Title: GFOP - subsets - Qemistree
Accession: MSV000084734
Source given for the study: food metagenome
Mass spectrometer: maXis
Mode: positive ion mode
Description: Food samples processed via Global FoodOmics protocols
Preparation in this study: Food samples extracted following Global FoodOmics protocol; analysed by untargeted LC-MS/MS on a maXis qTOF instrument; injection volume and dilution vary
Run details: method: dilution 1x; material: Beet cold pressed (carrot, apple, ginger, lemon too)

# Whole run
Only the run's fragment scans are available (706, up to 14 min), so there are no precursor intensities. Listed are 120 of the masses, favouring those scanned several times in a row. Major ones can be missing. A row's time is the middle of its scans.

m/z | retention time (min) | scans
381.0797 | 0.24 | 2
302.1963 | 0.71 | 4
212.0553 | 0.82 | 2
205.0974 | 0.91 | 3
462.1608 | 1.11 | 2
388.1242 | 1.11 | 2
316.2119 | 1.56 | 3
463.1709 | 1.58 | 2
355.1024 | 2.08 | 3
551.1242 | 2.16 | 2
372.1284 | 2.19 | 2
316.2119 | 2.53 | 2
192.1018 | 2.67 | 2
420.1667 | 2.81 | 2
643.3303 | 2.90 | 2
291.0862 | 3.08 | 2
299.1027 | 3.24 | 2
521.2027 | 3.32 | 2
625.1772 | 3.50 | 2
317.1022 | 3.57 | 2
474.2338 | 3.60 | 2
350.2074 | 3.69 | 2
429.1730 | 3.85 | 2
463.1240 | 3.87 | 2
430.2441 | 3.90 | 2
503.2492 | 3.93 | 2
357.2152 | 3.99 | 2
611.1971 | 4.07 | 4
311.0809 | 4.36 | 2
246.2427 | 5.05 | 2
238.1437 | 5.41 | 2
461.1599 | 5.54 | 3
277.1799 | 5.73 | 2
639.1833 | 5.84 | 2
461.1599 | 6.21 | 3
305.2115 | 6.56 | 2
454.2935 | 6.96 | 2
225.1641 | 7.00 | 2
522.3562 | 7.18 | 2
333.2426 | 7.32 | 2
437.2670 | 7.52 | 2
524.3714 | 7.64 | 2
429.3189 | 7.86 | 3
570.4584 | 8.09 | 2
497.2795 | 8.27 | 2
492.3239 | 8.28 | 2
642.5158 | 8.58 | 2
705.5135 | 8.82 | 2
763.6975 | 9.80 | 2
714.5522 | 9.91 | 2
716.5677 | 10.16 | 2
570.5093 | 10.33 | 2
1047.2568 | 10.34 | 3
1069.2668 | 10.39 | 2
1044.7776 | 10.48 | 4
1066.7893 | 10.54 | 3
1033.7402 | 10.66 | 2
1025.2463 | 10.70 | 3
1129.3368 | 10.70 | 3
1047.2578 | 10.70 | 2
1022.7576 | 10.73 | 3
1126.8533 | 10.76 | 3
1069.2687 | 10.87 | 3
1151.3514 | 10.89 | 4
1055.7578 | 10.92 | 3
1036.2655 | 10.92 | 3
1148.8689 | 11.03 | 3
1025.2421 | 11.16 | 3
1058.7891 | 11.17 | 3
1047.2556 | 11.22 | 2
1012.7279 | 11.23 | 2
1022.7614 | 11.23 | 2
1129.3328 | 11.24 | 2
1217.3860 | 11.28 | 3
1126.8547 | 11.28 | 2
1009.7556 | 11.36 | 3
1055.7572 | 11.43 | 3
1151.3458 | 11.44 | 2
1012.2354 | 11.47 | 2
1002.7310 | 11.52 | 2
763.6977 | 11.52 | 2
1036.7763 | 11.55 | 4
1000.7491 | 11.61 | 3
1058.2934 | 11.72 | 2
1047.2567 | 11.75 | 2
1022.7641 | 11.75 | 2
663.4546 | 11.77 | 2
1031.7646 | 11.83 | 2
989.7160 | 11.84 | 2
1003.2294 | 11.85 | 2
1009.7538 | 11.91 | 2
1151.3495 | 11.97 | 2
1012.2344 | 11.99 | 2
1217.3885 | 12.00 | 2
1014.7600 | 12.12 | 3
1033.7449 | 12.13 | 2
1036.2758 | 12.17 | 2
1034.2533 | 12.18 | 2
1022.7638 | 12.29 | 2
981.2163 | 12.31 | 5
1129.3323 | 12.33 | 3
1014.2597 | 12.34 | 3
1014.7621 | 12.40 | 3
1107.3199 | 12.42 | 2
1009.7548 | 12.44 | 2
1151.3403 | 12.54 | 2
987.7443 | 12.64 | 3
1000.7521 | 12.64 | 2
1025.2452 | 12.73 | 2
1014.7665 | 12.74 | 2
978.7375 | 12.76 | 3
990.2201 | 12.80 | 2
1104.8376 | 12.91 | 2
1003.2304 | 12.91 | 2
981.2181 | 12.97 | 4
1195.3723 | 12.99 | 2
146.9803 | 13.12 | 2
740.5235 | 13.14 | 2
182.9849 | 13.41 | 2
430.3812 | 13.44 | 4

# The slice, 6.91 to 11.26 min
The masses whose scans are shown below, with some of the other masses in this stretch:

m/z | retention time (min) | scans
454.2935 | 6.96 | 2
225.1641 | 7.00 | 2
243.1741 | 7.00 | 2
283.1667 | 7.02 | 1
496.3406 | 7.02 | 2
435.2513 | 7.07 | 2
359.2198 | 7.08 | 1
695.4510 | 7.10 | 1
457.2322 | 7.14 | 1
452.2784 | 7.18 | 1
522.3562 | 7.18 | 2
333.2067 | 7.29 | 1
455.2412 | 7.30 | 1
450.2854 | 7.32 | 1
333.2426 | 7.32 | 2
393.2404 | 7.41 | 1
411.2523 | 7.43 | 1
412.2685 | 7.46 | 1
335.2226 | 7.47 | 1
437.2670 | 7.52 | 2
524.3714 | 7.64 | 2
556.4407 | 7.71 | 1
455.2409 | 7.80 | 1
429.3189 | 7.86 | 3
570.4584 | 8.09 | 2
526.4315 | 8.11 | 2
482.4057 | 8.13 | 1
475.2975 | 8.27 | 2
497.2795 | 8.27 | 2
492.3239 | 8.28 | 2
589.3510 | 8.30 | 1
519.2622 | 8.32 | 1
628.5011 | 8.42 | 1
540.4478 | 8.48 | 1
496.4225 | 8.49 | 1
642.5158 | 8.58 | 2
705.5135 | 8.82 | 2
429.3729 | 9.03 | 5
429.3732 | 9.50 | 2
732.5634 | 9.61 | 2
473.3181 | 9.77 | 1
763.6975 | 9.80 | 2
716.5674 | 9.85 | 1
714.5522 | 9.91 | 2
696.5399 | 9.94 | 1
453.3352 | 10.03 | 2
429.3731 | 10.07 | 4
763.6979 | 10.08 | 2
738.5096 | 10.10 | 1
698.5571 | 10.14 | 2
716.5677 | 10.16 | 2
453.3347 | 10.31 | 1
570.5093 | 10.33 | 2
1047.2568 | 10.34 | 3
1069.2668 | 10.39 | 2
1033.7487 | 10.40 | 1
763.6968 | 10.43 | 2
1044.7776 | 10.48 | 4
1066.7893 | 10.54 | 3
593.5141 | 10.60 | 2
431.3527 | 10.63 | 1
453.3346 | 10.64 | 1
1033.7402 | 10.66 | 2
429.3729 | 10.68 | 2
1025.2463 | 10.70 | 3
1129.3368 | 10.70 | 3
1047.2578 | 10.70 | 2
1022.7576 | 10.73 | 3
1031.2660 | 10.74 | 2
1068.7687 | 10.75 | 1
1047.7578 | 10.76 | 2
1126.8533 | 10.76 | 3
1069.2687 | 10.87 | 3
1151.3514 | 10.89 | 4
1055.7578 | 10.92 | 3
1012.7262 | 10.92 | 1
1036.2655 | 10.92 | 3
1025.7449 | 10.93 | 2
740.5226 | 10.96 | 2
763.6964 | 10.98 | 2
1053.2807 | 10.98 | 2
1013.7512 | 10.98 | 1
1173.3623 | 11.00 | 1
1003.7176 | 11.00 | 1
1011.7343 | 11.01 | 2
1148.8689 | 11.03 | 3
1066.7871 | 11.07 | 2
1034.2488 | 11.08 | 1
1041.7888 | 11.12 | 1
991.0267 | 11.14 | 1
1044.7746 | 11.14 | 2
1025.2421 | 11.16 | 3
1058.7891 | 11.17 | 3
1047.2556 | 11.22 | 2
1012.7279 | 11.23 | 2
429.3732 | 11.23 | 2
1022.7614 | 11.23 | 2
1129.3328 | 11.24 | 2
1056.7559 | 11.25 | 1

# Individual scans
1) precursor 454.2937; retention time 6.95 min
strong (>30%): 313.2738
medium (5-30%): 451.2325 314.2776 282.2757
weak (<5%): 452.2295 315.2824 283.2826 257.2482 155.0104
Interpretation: LPE 16:0, C21H44NO7P, [M+H]+; lysophosphatidylethanolamine by its class-specific fragments.
Peak formulas, by exact mass: 313.2738 = C19H37O3+

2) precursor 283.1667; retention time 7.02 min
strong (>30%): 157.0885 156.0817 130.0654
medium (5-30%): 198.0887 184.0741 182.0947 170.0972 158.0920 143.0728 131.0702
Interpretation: Unknown.

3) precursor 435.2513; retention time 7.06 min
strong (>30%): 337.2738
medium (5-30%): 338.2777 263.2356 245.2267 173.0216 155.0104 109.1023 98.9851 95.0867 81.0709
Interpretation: A weak lead: LPA 18:2, C21H39O7P, [M+H]+. Confidence 0.58.
Peak formulas, by exact mass: 337.2738 = C21H37O3+; 245.2267 = C18H29+; 173.0216 = C3H10O6P+; 155.0104 = C3H8O5P+; 98.9851 = H4O4P+; 81.0709 = C6H9+

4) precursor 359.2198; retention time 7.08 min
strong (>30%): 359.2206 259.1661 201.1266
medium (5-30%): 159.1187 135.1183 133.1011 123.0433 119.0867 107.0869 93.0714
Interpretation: Fragments with one fitting formula: 133.1011 C10H13+.

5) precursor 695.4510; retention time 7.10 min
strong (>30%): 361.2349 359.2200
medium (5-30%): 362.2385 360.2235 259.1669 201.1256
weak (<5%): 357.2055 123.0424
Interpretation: Best ion formula, uncertain: C40H64NaO8+. Confidence 0.81.
Peak formulas, by exact mass: 361.2349 = C20H34NaO4+; 359.2200 = C20H32NaO4+; 357.2055 = C22H29O4+; 259.1669 = C15H24NaO2+; 201.1256 = C12H18NaO+

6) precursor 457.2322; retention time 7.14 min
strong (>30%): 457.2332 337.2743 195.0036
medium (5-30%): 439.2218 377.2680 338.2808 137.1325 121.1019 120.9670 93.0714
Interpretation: Elutes with scan 3, and the two masses fit one molecule, C21H39O7P, as [M+H]+ there and [M+Na]+ here. The ion is then C21H39NaO7P+.
Peak formulas, by exact mass: 457.2332 = C21H39NaO7P+ (precursor); 439.2218 = C21H37NaO6P+; 377.2680 = C21H38NaO4+; 195.0036 = C3H9NaO6P+; 137.1325 = C10H17+; 121.1019 = C9H13+

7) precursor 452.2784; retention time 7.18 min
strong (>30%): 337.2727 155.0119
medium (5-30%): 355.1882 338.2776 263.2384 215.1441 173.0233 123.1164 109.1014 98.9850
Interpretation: Best ion formula, uncertain: C21H43NO7P+.

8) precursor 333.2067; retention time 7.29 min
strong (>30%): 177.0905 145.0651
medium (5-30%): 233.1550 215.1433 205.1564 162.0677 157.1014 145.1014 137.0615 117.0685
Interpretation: C20H29O4+; most likely C20H28O4 as [M+H]+. No structure assigned. Confidence 0.82.
Peak formulas, by exact mass: 215.1433 = C15H19O+; 177.0905 = C11H13O2+; 162.0677 = C10H10O2+•; 157.1014 = C12H13+; 145.1014 = C11H13+; 145.0651 = C10H9O+

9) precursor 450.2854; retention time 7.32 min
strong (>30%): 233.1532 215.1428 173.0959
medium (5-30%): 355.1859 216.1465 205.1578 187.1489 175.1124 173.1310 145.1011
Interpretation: C25H40NO6+; most likely C25H36O6 as [M+NH4]+. No structure assigned. Confidence 0.81. Likely class: Prenol lipids.
Peak formulas, by exact mass: 233.1532 = C15H21O2+; 215.1428 = C15H19O+; 187.1489 = C14H19+; 175.1124 = C12H15O+; 173.0959 = C12H13O+; 145.1011 = C11H13+

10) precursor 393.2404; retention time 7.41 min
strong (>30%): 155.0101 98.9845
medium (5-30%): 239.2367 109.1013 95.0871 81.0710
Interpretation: Ion formula C19H38O6P+; adduct and structure open. Confidence 0.99. Likely class: Glycerophospholipids.
Peak formulas, by exact mass: 239.2367 = C16H31O+; 155.0101 = C3H8O5P+; 109.1013 = C8H13+; 98.9845 = H4O4P+; 81.0710 = C6H9+

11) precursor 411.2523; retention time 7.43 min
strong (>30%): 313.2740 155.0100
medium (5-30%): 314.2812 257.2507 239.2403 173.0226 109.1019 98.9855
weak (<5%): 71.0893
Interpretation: Probably LPA 16:0, C19H39O7P, as [M+H]+. Confidence 0.78.
Peak formulas, by exact mass: 313.2740 = C19H37O3+; 155.0100 = C3H8O5P+; 109.1019 = C8H13+

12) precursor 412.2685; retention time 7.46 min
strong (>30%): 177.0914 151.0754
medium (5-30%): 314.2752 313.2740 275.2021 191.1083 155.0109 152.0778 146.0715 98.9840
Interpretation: [M+NH4]+ of C22H34O6; probably CCCCCC(CC(CCc1ccc(OC)c(OC)c1)OC(C)=O)OC(C)=O or a near isomer. Confidence 0.75. Likely class: Fatty Acyls.
Peak formulas, by exact mass: 313.2740 = C19H37O3+; 177.0914 = C11H13O2+; 151.0754 = C9H11O2+

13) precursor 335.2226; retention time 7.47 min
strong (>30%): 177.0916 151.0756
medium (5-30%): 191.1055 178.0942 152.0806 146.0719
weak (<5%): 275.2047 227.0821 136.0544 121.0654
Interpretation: Fragments with one fitting formula: 151.0756 C9H11O2+. Ranked ion formulas (unconfirmed): C20H31O4+ 0.48.

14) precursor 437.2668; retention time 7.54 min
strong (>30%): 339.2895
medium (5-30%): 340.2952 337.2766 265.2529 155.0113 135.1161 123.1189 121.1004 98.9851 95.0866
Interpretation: Mass differences fit H3PO4 to 339.2895.

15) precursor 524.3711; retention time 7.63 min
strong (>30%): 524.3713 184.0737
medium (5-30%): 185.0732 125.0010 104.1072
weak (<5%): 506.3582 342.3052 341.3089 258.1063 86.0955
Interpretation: LPC 18:0, C26H54NO7P, [M+H]+; lysophosphatidylcholine by its class-specific fragments.
Peak formulas, by exact mass: 524.3713 = C26H55NO7P+ (precursor); 184.0737 = C5H15NO4P+; 125.0010 = C2H6O4P+; 104.1072 = C5H14NO+

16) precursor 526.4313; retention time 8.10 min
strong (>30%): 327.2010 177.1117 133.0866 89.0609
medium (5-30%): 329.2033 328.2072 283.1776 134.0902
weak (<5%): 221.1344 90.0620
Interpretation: C27H60NO8+; most likely C27H56O8 as [M+NH4]+. No structure assigned. Confidence 0.96. Likely class: Organooxygen compounds.
Candidates for C27H56O8 [M+NH4]+, with the chance of each: CCCCCCCCCCCCCOCCOCCOCCOCCOCCOCCOCCO: 19%; CCCCCCCCCCCC(C)OCCOCCOCCOCCOCCOCCOCCO (in silico): 10%; not listed: 71%
Peak formulas, by exact mass: 327.2010 = C14H31O8+

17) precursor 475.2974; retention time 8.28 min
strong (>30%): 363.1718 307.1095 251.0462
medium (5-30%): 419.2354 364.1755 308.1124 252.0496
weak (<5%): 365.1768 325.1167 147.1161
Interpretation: C28H44O4P+; most likely C28H43O4P as [M+H]+. No structure assigned. Confidence 0.90. Likely class: Organic phosphoric acids and derivatives.
Peak formulas, by exact mass: 419.2354 = C24H36O4P+; 363.1718 = C20H28O4P+; 307.1095 = C16H20O4P+; 251.0462 = C12H12O4P+

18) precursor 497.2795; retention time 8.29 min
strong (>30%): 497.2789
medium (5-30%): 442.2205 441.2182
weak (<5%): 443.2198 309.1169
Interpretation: Elutes with scan 17, and the two masses fit one molecule, C28H43O4P, as [M+H]+ there and [M+Na]+ here. [M+Na]+ of C28H43O4P; best candidate, uncertain: bis(2,4-ditert-butylphenyl) hydrogen phosphate, CC(C)(C)c1ccc(OP(=O)(O)Oc2ccc(C(C)(C)C)cc2C(C)(C)C)c(C(C)(C)C)c1. Confidence 0.54. Likely class: Organic phosphoric acids and derivatives. Another ion of the same compound would help confirm this.
Peak formulas, by exact mass: 497.2789 = C28H43NaO4P+ (precursor); 441.2182 = C24H35NaO4P+

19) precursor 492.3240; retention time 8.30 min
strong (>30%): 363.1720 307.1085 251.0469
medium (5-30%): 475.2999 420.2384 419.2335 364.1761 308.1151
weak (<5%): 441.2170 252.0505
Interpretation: Appears at about the same time as scan 18, and together they fit one molecule, C28H43O4P, as [M+Na]+ there and [M+NH4]+ here. [M+NH4]+ of C28H43O4P; best candidate, uncertain: bis(2,4-ditert-butylphenyl) hydrogen phosphate, CC(C)(C)c1ccc(OP(=O)(O)Oc2ccc(C(C)(C)C)cc2C(C)(C)C)c(C(C)(C)C)c1. Confidence 0.64. Likely class: Organic phosphoric acids and derivatives.
Candidates for C28H43O4P [M+NH4]+, with the chance of each: bis(2,4-ditert-butylphenyl) hydrogen phosphate, CC(C)(C)c1ccc(OP(=O)(O)Oc2ccc(C(C)(C)C)cc2C(C)(C)C)c(C(C)(C)C)c1: 64%; bis(2,6-ditert-butylphenyl) hydrogen phosphate, CC(C)(C)c1cccc(C(C)(C)C)c1OP(=O)(O)Oc1c(C(C)(C)C)cccc1C(C)(C)C: 4%; bis(3,5-ditert-butylphenyl) hydrogen phosphate, CC(C)(C)c1cc(OP(=O)(O)Oc2cc(C(C)(C)C)cc(C(C)(C)C)c2)cc(C(C)(C)C)c1: 3%; not listed: 29%
Peak formulas, by exact mass: 419.2335 = C24H36O4P+; 363.1720 = C20H28O4P+; 251.0469 = C12H12O4P+

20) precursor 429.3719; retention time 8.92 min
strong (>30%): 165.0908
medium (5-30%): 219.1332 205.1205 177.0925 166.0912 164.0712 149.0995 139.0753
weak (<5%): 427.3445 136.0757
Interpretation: C29H49O2+; most likely C29H48O2 as [M+H]+. No structure assigned. A better scan would help confirm this. Confidence 0.70.
Candidates for C29H48O2 [M+H]+, with the chance of each: Cc1c(C)c2c(c(C)c1O)CCC(C)(C=CCC(C)CCCC(C)CCCC(C)C)O2: 15%; Cc1c(C)c2c(c(C)c1O)CCC(C)(CCCC(C)CCCC(C)CCC1CC1C)O2: 4%; C=C(C)C(CCC(C)CCCC(C)C)CCC1(C)CCc2c(C)c(O)c(C)c(C)c2O1: 4%; CCCCCCCCCCCCCC=CCC1(C)CCc2c(C)c(O)c(C)c(C)c2O1: 3%; not listed: 74%
Peak formulas, by exact mass: 165.0908 = C10H13O2+; 139.0753 = C8H11O2+

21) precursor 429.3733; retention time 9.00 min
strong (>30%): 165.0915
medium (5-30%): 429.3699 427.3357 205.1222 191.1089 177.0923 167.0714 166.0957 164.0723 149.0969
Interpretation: Best ion formula, uncertain: C29H49O2+. The call may need more than this one scan. Confidence 0.78.
Candidates for C29H48O2 [M+H]+, with the chance of each: CCC(CCC(C)C1CCC2C3C(=O)C=C4CC(O)CCC4(C)C3CCC12C)C(C)C: 26%; Stigmastane-3,6-dione, CCC(CCC(C)C1CCC2C3CC(=O)C4CC(=O)CCC4(C)C3CCC12C)C(C)C: 4%; CCC(CCC(C)C1CCC2C3C(C=O)=C4CC(O)CCC4(C)C3CCC12C)C(C)C: 4%; CCC(CCC(C)C1CCC2C3C(=O)C(=O)C4CCCCC4(C)C3CCC12C)C(C)C: 3%; not listed: 63%
Peak formulas, by exact mass: 429.3699 = C29H49O2+ (precursor); 205.1222 = C13H17O2+; 165.0915 = C10H13O2+; 149.0969 = C10H13O+

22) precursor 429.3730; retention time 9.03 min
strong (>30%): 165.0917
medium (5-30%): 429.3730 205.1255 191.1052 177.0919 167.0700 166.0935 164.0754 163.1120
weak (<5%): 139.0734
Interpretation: Best ion formula, uncertain: C29H49O2+. The call may need more than this one scan. Confidence 0.72.
Candidates for C29H48O2 [M+H]+, with the chance of each: CCC(CCC(C)C1CCC2C3C(=O)C=C4CC(O)CCC4(C)C3CCC12C)C(C)C: 22%; Stigmastane-3,6-dione, CCC(CCC(C)C1CCC2C3CC(=O)C4CC(=O)CCC4(C)C3CCC12C)C(C)C: 3%; CCC(CCC(C)C1CCC2C3C(C=O)=C4CC(O)CCC4(C)C3CCC12C)C(C)C: 3%; not listed: 72%
Peak formulas, by exact mass: 429.3730 = C29H49O2+ (precursor); 177.0919 = C11H13O2+; 165.0917 = C10H13O2+; 163.1120 = C11H15O+

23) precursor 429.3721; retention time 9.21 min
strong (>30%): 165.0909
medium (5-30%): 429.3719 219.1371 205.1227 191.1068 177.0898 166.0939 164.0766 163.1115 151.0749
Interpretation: C29H49O2+; most likely C29H48O2 as [M+H]+. No structure assigned. Confidence 0.71. Likely class: Prenol lipids.
Peak formulas, by exact mass: 429.3719 = C29H49O2+ (precursor); 205.1227 = C13H17O2+; 191.1068 = C12H15O2+; 165.0909 = C10H13O2+; 163.1115 = C11H15O+; 151.0749 = C9H11O2+

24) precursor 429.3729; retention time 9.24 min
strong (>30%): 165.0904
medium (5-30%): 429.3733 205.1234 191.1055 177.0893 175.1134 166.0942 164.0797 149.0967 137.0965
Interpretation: Ion formula C29H49O2+; adduct and structure open. Confidence 0.94. Likely class: Prenol lipids. A better scan would help confirm this.
Peak formulas, by exact mass: 429.3733 = C29H49O2+ (precursor); 205.1234 = C13H17O2+; 165.0904 = C10H13O2+; 149.0967 = C10H13O+; 137.0965 = C9H13O+

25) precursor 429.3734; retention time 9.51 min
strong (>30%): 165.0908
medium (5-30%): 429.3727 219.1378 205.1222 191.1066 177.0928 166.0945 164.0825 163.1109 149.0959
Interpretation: C29H49O2+; most likely C29H48O2 as [M+H]+. No structure assigned. Confidence 0.79. Likely class: Prenol lipids. A better scan would help confirm this.
Candidates for C29H48O2 [M+H]+, with the chance of each: Cc1c(C)c2c(c(C)c1O)CCC(C)(C=CCC(C)CCCC(C)CCCC(C)C)O2: 17%; Cc1c(C)c2c(c(C)c1O)CCC(C)(CCCC(C)CCCC(C)CCC1CC1C)O2: 5%; C=C(C)C(CCC(C)CCCC(C)C)CCC1(C)CCc2c(C)c(O)c(C)c(C)c2O1: 4%; CCCCCCCCCCCCCC=CCC1(C)CCc2c(C)c(O)c(C)c(C)c2O1: 3%; not listed: 71%
Peak formulas, by exact mass: 429.3727 = C29H49O2+ (precursor); 219.1378 = C14H19O2+; 205.1222 = C13H17O2+; 191.1066 = C12H15O2+; 165.0908 = C10H13O2+; 149.0959 = C10H13O+

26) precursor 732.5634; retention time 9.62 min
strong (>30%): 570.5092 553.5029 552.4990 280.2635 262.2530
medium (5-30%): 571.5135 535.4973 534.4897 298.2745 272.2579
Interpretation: C40H78NO10+; most likely C40H77NO10 as [M+H]+. No structure assigned. Confidence 0.99. Likely class: Sphingolipids.
Peak formulas, by exact mass: 570.5092 = C34H68NO5+; 552.4990 = C34H66NO4+; 534.4897 = C34H64NO3+; 298.2745 = C18H36NO2+; 280.2635 = C18H34NO+; 272.2579 = C16H34NO2+; 262.2530 = C18H32N+

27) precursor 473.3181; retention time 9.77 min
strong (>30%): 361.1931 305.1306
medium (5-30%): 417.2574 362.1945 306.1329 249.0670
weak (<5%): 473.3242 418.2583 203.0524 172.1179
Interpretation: C29H46O3P+; most likely C29H45O3P as [M+H]+. No structure assigned. Confidence 0.94. Likely class: Benzene and substituted derivatives.
Candidates for C29H45O3P [M+H]+, with the chance of each: CC(C)(C)c1ccc(OP(C)(=O)Oc2ccc(C(C)(C)C)cc2C(C)(C)C)c(C(C)(C)C)c1: 25%; bis(2,4-ditert-butylphenyl) methyl phosphite, COP(Oc1ccc(C(C)(C)C)cc1C(C)(C)C)Oc1ccc(C(C)(C)C)cc1C(C)(C)C: 14%; Cc1cc(C(C)(C)C)c(OP(O)Oc2ccc(C(C)(C)C)cc2C(C)(C)C)c(C(C)(C)C)c1: 11%; not listed: 50%
Peak formulas, by exact mass: 417.2574 = C25H38O3P+; 361.1931 = C21H30O3P+; 305.1306 = C17H22O3P+; 249.0670 = C13H14O3P+

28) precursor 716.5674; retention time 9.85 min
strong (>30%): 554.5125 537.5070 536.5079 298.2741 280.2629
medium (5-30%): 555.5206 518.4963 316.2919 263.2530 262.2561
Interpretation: Ion formula C40H78NO9+; adduct and structure open. A better scan would help confirm this.

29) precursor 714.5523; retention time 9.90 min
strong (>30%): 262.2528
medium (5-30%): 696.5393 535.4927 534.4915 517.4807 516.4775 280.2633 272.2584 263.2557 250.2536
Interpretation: A weak lead: HexCer 34:2;O3, C40H75NO9, [M+H]+. Confidence 0.53.
Peak formulas, by exact mass: 696.5393 = C40H74NO8+; 516.4775 = C34H62NO2+; 280.2633 = C18H34NO+; 272.2584 = C16H34NO2+; 262.2528 = C18H32N+; 250.2536 = C17H32N+

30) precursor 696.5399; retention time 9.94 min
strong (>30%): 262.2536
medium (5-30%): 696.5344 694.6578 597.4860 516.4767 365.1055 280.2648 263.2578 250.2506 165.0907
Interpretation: Comes out with scan 29, and the two masses fit one molecule, C40H75NO9, as [M+H]+ there and [M+H-H2O]+ here. So this ion is probably C40H74NO8+.
Peak formulas, by exact mass: 696.5344 = C40H74NO8+ (precursor); 516.4767 = C34H62NO2+; 280.2648 = C18H34NO+; 262.2536 = C18H32N+; 165.0907 = C10H13O2+

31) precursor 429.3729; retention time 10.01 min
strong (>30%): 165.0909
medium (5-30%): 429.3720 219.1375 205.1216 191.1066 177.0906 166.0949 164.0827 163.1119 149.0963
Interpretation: Best ion formula, uncertain: C29H49O2+. Confidence 0.58.
Peak formulas, by exact mass: 429.3720 = C29H49O2+ (precursor); 219.1375 = C14H19O2+; 205.1216 = C13H17O2+; 191.1066 = C12H15O2+; 177.0906 = C11H13O2+; 165.0909 = C10H13O2+; 164.0827 = C10H12O2+•; 163.1119 = C11H15O+; 149.0963 = C10H13O+

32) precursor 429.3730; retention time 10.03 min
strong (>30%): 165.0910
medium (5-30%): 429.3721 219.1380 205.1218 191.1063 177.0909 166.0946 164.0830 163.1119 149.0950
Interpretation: C29H49O2+; most likely C29H48O2 as [M+H]+. No structure assigned. Confidence 0.74. Likely class: Prenol lipids.
Peak formulas, by exact mass: 429.3721 = C29H49O2+ (precursor); 219.1380 = C14H19O2+; 205.1218 = C13H17O2+; 191.1063 = C12H15O2+; 177.0909 = C11H13O2+; 165.0910 = C10H13O2+; 164.0830 = C10H12O2+•; 163.1119 = C11H15O+

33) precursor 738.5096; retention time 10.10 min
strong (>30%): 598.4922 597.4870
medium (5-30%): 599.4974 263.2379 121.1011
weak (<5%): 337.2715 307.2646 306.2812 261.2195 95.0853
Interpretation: phosphatidylethanolamine; PE 36:5; C41H72NO8P; [M+H]+.
Peak formulas, by exact mass: 307.2646 = C20H35O2+; 263.2379 = C18H31O+; 121.1011 = C9H13+; 95.0853 = C7H11+

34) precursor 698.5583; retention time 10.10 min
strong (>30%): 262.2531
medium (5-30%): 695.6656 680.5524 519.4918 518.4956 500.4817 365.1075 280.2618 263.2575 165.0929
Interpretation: C40H76NO8+; most likely C40H75NO8 as [M+H]+. No structure assigned. Confidence 0.81. Likely class: Sphingolipids. A better scan would help confirm this.
Peak formulas, by exact mass: 519.4918 = C38H63+; 518.4956 = C34H64NO2+; 500.4817 = C34H62NO+; 262.2531 = C18H32N+

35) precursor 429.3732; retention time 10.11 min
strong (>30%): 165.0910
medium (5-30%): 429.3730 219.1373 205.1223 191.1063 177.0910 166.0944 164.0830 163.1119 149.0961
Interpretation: C29H49O2+; most likely C29H48O2 as [M+H]+. No structure assigned. Confidence 0.74. Likely class: Prenol lipids.
Peak formulas, by exact mass: 429.3730 = C29H49O2+ (precursor); 219.1373 = C14H19O2+; 205.1223 = C13H17O2+; 191.1063 = C12H15O2+; 177.0910 = C11H13O2+; 165.0910 = C10H13O2+; 164.0830 = C10H12O2+•; 163.1119 = C11H15O+; 149.0961 = C10H13O+

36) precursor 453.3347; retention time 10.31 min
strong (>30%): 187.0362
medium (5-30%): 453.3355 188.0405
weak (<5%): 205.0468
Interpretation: Best ion formula, uncertain: C28H46NaO3+. Confidence 0.58.
Candidates for C28H46O3 [M+Na]+, with the chance of each: Cc1c(O)cc2c(c1C=O)OC(C)(CCCC(C)CCCC(C)CCCC(C)C)CC2: 11%; Cc1cc(O)c(C=O)c2c1OC(C)(CCCC(C)CCCC(C)CCCC(C)C)CC2: 10%; CC(=O)c1c(O)ccc2c1OC(C)(CCCC(C)CCCC(C)CCCC(C)C)CC2: 6%; CC(=O)c1cc2c(cc1O)OC(C)(CCCC(C)CCCC(C)CCCC(C)C)CC2: 4%; not listed: 69%
Peak formulas, by exact mass: 453.3355 = C28H46NaO3+ (precursor); 187.0362 = C9H8NaO3+

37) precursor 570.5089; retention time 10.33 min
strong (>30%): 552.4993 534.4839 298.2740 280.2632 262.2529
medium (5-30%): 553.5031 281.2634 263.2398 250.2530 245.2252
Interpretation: C34H68NO5+; most likely C34H67NO5 as [M+H]+. No structure assigned. Confidence 0.98.
Peak formulas, by exact mass: 552.4993 = C34H66NO4+; 298.2740 = C18H36NO2+; 280.2632 = C18H34NO+; 262.2529 = C18H32N+; 250.2530 = C17H32N+

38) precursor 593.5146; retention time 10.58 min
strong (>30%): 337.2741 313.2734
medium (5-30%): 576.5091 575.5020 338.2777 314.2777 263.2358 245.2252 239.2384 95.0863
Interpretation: C37H69O5+; most likely C37H68O5 as [M+H]+. No structure assigned. Confidence 1.00. Likely class: Glycerolipids.
Peak formulas, by exact mass: 575.5020 = C37H67O4+; 337.2741 = C21H37O3+; 313.2734 = C19H37O3+; 95.0863 = C7H11+

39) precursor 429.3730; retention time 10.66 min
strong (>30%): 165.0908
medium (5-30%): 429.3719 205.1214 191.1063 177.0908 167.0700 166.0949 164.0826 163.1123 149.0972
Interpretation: Best ion formula, uncertain: C29H49O2+. Confidence 0.58.
Peak formulas, by exact mass: 429.3719 = C29H49O2+ (precursor); 191.1063 = C12H15O2+; 177.0908 = C11H13O2+; 165.0908 = C10H13O2+; 164.0826 = C10H12O2+•; 163.1123 = C11H15O+; 149.0972 = C10H13O+

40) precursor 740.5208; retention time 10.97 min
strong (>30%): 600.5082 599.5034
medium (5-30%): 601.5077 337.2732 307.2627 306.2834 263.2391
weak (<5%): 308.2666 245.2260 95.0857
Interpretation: Level 3: PE 36:4 | C41H74NO8P | [M+H]+. Only the total of carbons and double bonds is known.
Peak formulas, by exact mass: 599.5034 = C39H67O4+; 337.2732 = C21H37O3+; 307.2627 = C20H35O2+; 95.0857 = C7H11+

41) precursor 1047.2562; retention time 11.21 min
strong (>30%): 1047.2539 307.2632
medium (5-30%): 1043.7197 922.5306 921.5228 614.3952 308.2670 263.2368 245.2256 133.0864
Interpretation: Fragments with one fitting formula: 133.0864 C6H13O3+.

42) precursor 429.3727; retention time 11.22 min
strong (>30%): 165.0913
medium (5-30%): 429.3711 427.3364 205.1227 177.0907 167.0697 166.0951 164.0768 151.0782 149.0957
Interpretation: Ion formula C29H49O2+; adduct and structure open. Confidence 0.94. Likely class: Prenol lipids. A better scan would help confirm this.
Peak formulas, by exact mass: 429.3711 = C29H49O2+ (precursor); 205.1227 = C13H17O2+; 177.0907 = C11H13O2+; 165.0913 = C10H13O2+; 149.0957 = C10H13O+

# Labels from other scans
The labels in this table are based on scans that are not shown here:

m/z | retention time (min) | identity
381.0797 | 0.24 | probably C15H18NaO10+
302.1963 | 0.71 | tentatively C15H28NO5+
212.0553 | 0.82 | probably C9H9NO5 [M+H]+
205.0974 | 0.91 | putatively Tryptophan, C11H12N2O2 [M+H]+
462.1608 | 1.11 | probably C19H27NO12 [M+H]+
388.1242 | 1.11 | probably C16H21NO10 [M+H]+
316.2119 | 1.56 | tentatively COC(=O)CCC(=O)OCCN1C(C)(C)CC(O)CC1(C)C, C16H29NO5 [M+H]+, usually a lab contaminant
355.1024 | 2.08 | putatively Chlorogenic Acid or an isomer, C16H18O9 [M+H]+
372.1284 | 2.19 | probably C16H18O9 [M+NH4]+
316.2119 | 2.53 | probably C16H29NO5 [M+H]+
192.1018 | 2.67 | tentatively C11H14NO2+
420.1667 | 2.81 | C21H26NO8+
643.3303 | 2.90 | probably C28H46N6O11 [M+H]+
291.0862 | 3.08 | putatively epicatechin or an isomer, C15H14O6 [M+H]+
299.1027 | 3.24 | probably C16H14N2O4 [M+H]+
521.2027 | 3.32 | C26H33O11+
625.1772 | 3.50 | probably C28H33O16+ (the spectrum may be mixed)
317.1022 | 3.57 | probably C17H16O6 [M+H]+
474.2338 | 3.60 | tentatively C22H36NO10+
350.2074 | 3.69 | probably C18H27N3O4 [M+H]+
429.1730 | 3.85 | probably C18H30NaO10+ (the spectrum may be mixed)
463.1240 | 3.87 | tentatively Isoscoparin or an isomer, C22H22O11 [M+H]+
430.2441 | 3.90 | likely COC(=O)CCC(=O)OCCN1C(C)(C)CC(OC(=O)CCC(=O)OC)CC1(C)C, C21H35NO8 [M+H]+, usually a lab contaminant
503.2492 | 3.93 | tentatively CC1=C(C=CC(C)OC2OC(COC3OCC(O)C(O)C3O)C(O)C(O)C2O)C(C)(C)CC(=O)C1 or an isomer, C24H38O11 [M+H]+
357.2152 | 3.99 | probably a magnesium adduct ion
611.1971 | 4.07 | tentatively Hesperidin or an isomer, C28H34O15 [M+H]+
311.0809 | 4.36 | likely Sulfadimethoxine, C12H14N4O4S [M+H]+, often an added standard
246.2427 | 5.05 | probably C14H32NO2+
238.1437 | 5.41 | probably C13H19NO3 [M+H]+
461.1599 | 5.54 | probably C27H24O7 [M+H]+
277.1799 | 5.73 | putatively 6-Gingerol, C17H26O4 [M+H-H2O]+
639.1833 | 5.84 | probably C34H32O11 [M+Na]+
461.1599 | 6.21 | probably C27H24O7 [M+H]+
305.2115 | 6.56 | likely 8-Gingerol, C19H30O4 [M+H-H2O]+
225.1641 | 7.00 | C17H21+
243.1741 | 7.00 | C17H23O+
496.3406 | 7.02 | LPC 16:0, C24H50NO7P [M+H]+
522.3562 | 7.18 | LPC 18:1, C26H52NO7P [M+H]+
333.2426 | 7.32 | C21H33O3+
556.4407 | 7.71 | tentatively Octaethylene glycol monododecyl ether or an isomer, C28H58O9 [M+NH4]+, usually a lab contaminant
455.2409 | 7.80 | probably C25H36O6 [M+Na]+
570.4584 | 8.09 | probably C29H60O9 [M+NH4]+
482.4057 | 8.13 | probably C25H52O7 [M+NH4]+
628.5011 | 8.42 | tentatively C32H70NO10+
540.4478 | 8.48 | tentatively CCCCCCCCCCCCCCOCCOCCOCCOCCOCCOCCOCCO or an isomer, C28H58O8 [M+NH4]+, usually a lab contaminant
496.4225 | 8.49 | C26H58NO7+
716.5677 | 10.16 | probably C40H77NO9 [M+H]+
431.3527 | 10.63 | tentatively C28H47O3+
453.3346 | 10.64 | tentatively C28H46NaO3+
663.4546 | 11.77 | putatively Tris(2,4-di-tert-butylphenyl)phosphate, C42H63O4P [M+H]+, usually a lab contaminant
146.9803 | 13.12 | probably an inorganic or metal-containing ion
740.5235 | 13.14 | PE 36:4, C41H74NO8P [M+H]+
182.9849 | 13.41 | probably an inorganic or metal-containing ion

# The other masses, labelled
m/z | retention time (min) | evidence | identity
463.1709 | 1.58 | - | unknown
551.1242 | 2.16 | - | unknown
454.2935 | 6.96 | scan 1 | LPE 16:0, C21H44NO7P [M+H]+
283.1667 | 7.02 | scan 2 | unknown
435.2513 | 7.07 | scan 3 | tentatively LPA 18:2, C21H39O7P [M+H]+
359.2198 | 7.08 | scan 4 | unknown
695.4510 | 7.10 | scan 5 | tentatively C40H64NaO8+
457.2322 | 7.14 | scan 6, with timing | probably [M+Na]+ of the molecule that gives 435.2513 (tentatively LPA 18:2)
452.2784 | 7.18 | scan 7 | tentatively C21H43NO7P+
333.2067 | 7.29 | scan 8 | probably C20H28O4 [M+H]+
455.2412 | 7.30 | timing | probably [M+Na]+ of the molecule that gives 450.2854 (C25H36O6)
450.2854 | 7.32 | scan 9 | probably C25H36O6 [M+NH4]+
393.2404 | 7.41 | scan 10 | C19H38O6P+
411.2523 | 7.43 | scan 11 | likely LPA 16:0, C19H39O7P [M+H]+
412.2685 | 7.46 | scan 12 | likely CCCCCC(CC(CCc1ccc(OC)c(OC)c1)OC(C)=O)OC(C)=O or an isomer, C22H34O6 [M+NH4]+
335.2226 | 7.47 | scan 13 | unknown
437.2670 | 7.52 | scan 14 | unknown
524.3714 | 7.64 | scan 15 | LPC 18:0, C26H54NO7P [M+H]+
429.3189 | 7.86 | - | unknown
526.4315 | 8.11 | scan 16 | probably C27H56O8 [M+NH4]+
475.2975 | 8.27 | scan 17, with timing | probably [M+H]+ of the molecule that gives 492.3239 (C28H43O4P), usually a lab contaminant
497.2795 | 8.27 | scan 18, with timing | probably [M+Na]+ of the molecule that gives 492.3239 (C28H43O4P), usually a lab contaminant
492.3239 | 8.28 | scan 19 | tentatively bis(2,4-ditert-butylphenyl) hydrogen phosphate, C28H43O4P [M+NH4]+, usually a lab contaminant
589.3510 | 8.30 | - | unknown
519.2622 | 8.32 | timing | probably [M+2Na-H]+ of the molecule that gives 492.3239 (C28H43O4P), usually a lab contaminant
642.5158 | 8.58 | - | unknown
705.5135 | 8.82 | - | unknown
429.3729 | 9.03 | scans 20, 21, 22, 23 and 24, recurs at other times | probably C29H48O2 [M+H]+ (perhaps background, or a peak's tail)
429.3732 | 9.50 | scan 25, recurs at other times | probably C29H48O2 [M+H]+ (perhaps background, or a peak's tail)
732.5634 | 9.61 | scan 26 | probably C40H77NO10 [M+H]+
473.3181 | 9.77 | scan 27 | probably C29H45O3P [M+H]+
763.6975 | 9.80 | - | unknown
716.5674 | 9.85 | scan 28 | probably C40H78NO9+
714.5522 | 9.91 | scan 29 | tentatively HexCer 34:2;O3, C40H75NO9 [M+H]+
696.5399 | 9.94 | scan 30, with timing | probably [M+H-H2O]+ of the molecule that gives 714.5522 (tentatively HexCer 34:2;O3)
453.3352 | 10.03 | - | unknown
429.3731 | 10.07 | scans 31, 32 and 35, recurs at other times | probably C29H48O2 [M+H]+ (perhaps background, or a peak's tail)
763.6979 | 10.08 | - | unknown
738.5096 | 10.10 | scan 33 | PE 36:5, C41H72NO8P [M+H]+
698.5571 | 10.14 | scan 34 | probably C40H75NO8 [M+H]+
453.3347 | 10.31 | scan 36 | tentatively C28H46NaO3+
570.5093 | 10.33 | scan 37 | probably C34H67NO5 [M+H]+
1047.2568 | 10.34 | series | likely an ethoxylated polymer, in a series with steps of C2H4O
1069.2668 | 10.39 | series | likely an ethoxylated polymer, in a series with steps of C2H4O
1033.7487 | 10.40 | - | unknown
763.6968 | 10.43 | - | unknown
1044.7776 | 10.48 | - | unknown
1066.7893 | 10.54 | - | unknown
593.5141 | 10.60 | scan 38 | probably C37H68O5 [M+H]+
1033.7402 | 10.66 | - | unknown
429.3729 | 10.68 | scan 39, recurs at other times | tentatively C29H49O2+ (perhaps background, or a peak's tail)
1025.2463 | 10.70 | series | likely an ethoxylated polymer, in a series with steps of C2H4O
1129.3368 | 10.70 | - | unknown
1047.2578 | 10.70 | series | likely an ethoxylated polymer, in a series with steps of C2H4O
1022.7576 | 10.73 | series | likely an ethoxylated polymer, in a series with steps of C2H4O
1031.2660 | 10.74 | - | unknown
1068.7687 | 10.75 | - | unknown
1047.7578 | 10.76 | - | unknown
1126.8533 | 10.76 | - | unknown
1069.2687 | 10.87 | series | likely an ethoxylated polymer, in a series with steps of C2H4O
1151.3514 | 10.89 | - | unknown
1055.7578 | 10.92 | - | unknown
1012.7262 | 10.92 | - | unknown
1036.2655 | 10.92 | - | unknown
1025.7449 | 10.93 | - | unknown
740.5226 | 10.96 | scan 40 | PE 36:4, C41H74NO8P [M+H]+
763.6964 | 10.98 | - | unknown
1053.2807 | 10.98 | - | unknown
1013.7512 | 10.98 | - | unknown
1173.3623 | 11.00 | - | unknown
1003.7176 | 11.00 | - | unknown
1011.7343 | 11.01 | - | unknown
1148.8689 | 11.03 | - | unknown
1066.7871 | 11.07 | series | likely an ethoxylated polymer, in a series with steps of C2H4O
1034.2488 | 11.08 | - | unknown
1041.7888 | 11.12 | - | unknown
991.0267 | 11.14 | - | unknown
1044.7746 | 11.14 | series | likely an ethoxylated polymer, in a series with steps of C2H4O
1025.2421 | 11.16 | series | likely an ethoxylated polymer, in a series with steps of C2H4O
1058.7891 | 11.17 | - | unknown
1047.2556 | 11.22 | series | likely an ethoxylated polymer, in a series with steps of C2H4O
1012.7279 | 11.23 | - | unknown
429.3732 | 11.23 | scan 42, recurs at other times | probably C29H49O2+ (perhaps background, or a peak's tail)
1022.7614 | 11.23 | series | likely an ethoxylated polymer, in a series with steps of C2H4O
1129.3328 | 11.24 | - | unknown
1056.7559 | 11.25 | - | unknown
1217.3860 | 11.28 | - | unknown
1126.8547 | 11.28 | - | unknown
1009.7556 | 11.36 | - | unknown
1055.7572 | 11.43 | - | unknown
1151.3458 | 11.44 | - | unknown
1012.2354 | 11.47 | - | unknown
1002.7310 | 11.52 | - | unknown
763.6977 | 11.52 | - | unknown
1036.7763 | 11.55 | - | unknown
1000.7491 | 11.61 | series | likely an ethoxylated polymer, in a series with steps of C2H4O
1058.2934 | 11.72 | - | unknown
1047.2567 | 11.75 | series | likely an ethoxylated polymer, in a series with steps of C2H4O
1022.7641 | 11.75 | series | likely an ethoxylated polymer, in a series with steps of C2H4O
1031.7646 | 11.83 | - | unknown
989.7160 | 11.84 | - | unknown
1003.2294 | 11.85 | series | likely an ethoxylated polymer, in a series with steps of C2H4O
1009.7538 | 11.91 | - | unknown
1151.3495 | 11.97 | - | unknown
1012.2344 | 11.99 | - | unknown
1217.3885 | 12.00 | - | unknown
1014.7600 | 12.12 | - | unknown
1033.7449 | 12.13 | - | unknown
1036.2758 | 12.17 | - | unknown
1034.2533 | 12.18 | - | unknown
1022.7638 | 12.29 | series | likely an ethoxylated polymer, in a series with steps of C2H4O
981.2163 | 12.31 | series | likely an ethoxylated polymer, in a series with steps of C2H4O
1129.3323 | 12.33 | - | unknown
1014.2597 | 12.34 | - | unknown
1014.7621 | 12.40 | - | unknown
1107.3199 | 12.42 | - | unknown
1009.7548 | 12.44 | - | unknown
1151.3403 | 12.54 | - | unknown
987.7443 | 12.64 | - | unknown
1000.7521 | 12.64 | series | likely an ethoxylated polymer, in a series with steps of C2H4O
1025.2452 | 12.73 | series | likely an ethoxylated polymer, in a series with steps of C2H4O
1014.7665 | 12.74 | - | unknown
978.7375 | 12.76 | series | likely an ethoxylated polymer, in a series with steps of C2H4O
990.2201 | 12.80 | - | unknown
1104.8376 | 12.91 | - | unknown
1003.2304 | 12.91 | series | likely an ethoxylated polymer, in a series with steps of C2H4O
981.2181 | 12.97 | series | likely an ethoxylated polymer, in a series with steps of C2H4O
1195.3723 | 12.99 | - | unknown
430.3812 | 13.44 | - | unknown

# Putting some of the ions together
- At 7.07 min, 2 masses probably come from one molecule, tentatively LPA 18:2 (C21H39O7P): 435.2513 [M+H]+ and 457.2322 [M+Na]+.
- At 7.32 min, 2 masses probably come from one molecule, C25H36O6: 450.2854 [M+NH4]+ and 455.2412 [M+Na]+.
- At 8.28 min, 4 masses probably come from one molecule, tentatively bis(2,4-ditert-butylphenyl) hydrogen phosphate (C28H43O4P), usually a lab contaminant: 492.3239 [M+NH4]+, 475.2975 [M+H]+, 497.2795 [M+Na]+ and 519.2622 [M+2Na-H]+.
- At 9.91 min, 2 masses probably come from one molecule, tentatively HexCer 34:2;O3 (C40H75NO9): 714.5522 [M+H]+ and 696.5399 [M+H-H2O]+.